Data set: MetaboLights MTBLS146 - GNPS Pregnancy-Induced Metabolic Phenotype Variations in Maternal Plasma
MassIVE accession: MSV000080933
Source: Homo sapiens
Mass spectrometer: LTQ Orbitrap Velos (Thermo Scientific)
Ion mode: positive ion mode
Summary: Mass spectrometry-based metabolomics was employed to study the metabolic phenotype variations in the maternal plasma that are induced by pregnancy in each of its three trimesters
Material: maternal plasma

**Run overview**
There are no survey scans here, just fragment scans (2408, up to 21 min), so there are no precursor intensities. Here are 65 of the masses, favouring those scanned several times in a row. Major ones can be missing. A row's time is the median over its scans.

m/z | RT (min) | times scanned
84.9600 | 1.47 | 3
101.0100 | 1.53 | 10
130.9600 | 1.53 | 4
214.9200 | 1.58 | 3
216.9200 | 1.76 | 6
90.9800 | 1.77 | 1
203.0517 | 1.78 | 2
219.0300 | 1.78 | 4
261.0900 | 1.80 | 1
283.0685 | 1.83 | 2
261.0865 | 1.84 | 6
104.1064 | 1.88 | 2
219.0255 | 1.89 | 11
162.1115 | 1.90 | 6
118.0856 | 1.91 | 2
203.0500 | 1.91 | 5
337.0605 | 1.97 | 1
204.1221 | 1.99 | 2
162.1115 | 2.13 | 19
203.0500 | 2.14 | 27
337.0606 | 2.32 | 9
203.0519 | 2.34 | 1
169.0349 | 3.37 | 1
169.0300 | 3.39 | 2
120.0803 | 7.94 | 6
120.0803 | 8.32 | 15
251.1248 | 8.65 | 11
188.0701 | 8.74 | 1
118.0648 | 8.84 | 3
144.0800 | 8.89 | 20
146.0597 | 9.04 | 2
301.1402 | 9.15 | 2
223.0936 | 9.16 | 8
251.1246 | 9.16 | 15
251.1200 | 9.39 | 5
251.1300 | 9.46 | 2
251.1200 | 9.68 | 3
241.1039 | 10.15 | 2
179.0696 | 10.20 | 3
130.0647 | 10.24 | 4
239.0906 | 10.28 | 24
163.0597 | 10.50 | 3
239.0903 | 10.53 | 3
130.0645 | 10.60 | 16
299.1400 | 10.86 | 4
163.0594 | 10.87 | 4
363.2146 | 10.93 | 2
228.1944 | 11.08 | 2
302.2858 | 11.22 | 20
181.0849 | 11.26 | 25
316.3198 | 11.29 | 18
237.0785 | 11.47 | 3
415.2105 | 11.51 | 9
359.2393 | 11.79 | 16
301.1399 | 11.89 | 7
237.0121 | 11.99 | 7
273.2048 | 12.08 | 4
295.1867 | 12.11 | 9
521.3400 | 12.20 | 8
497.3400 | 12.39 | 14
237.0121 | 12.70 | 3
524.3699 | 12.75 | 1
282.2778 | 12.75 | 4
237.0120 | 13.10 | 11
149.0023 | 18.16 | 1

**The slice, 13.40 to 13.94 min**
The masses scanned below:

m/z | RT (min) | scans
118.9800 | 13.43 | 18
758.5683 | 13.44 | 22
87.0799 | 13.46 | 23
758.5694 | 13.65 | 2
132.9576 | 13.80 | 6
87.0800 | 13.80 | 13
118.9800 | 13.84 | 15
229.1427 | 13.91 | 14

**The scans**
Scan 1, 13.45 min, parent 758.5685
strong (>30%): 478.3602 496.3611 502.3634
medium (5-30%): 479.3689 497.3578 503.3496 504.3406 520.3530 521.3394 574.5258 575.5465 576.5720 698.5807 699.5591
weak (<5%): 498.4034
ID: Best ion formula, uncertain: C42H81NO8P+. This scan alone may not settle the call.
Fragment ions: 497.3578 C25H54O7P+ | 498.4034 C29H57NO3P+ | 502.3634 C27H53NO5P+ | 503.3496 C27H52O6P+ | 504.3406 C26H51NO6P+ | 576.5720 C38H74NO2+

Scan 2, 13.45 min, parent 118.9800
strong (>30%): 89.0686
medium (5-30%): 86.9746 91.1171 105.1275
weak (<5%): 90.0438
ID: Reads as inorganic or metal-containing ion. This scan alone may not settle the call.

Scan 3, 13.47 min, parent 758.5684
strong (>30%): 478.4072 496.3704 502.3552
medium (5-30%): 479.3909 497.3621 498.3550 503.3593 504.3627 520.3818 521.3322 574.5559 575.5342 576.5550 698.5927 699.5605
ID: Tentatively the lipid PC 34:2 (C42H80NO8P, [M+H]+). This scan alone may not settle the call.
Fragment ions: 497.3621 C25H54O7P+ | 498.3550 C24H53NO7P+ | 502.3552 C23H53NO8P+ | 574.5559 C38H72NO2+ | 576.5550 C41H70N+

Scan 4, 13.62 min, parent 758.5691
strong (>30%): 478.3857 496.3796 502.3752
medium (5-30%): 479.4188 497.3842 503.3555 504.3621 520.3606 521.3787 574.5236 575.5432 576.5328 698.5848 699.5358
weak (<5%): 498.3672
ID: Best ion formula, uncertain: C42H81NO8P+. This scan alone may not settle the call.

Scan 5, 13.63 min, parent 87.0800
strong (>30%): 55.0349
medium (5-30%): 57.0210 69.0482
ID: Best ion formula, uncertain: C5H11O+. This scan alone may not settle the call. Some main peaks are unassigned, so the spectrum may be mixed.

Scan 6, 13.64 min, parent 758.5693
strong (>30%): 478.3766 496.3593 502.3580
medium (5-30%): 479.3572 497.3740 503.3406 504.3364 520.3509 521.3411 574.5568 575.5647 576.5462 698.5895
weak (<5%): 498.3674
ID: Best ion formula, uncertain: C42H81NO8P+. This scan alone may not settle the call.

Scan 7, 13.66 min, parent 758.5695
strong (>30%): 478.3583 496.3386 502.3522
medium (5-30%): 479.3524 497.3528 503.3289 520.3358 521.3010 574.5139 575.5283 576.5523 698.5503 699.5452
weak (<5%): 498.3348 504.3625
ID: Best ion formula, uncertain: C42H81NO8P+. This scan alone may not settle the call.
Fragment ions: 496.3386 C24H51NO7P+ | 498.3348 C27H49NO5P+ | 502.3522 C23H53NO8P+ | 520.3358 C26H51NO7P+ | 698.5503 C40H77NO6P+ loss of C2H4O2

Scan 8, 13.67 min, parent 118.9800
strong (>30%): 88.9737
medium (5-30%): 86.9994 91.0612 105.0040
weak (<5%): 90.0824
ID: Reads as inorganic or metal-containing ion. This scan alone may not settle the call.

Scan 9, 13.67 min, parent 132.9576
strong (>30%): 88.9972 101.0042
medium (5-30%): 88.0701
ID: Reads as inorganic or metal-containing ion. This scan alone may not settle the call.

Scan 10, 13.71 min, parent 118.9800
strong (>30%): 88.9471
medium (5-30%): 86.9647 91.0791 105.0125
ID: Reads as inorganic or metal-containing ion. This scan alone may not settle the call.

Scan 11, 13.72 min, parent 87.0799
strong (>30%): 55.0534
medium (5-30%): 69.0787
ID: C5H11O+; most likely C5H10O as [M+H]+. No structure assigned. This scan alone may not settle the call.
Fragment ions: 55.0534 C4H7+ loss of CH4O
Candidates for C5H10O [M+H]+, with the chance of each: Isovaleraldehyde, CC(C)CC=O (0.28) | 3-Pentanone, CCC(=O)CC (0.04) | 2-methylbutanal, CCC(C)C=O (0.03) | none of these (0.65)

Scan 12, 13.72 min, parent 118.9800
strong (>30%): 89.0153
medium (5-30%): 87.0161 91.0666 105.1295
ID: Reads as inorganic or metal-containing ion. This scan alone may not settle the call.

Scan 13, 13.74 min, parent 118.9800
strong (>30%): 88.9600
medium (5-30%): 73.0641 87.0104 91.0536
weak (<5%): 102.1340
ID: Reads as inorganic or metal-containing ion. This scan alone may not settle the call.

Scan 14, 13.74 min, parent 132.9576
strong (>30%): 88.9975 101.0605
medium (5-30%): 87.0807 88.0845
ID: Reads as inorganic or metal-containing ion. This scan alone may not settle the call.

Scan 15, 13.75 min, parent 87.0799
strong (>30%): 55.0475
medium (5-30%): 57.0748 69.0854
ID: The ion is C5H11O+. This scan alone may not settle the call. Some main peaks are unassigned, so the spectrum may be mixed.

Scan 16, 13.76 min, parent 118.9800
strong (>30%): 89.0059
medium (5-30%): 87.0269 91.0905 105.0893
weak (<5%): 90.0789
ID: Reads as inorganic or metal-containing ion. This scan alone may not settle the call.

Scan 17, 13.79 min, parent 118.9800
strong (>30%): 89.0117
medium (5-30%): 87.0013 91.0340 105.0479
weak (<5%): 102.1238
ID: Reads as inorganic or metal-containing ion. This scan alone may not settle the call.

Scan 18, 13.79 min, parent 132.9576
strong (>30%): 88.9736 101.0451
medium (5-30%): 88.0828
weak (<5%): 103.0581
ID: Reads as inorganic or metal-containing ion. This scan alone may not settle the call.

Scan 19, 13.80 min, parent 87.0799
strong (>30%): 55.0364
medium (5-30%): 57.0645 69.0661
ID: Best ion formula, uncertain: C5H11O+. Some main peaks are unassigned, so the spectrum may be mixed.

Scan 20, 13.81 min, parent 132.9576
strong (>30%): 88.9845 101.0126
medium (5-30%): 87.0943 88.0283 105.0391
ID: Reads as inorganic or metal-containing ion. This scan alone may not settle the call.

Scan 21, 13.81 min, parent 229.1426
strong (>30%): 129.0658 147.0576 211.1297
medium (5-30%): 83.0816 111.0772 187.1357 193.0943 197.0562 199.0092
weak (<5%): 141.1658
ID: Best ion formula, uncertain: C12H21O4+. This scan alone may not settle the call.

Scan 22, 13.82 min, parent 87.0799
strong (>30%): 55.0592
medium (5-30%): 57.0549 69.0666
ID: C5H11O+; most likely C5H10O as [M+H]+. No structure assigned. Some main peaks are unassigned, so the spectrum may be mixed.

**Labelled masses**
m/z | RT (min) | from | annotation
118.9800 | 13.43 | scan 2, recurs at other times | probably an inorganic or metal-containing ion (perhaps background, or a peak's tail)
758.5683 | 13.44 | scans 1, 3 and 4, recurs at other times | tentatively PC 34:2, C42H80NO8P [M+H]+ (perhaps background, or a peak's tail)
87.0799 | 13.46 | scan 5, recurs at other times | tentatively C5H11O+ (the spectrum may be mixed) (perhaps background, or a peak's tail)
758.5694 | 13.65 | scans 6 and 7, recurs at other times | tentatively C42H81NO8P+ (perhaps background, or a peak's tail)
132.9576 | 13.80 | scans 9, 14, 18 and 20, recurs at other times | probably an inorganic or metal-containing ion (perhaps background, or a peak's tail)
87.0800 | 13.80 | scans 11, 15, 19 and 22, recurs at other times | probably C5H10O [M+H]+ (perhaps background, or a peak's tail)
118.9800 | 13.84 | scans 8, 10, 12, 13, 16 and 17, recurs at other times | probably an inorganic or metal-containing ion (perhaps background, or a peak's tail)
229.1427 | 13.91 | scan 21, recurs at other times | tentatively C12H21O4+ (perhaps background, or a peak's tail)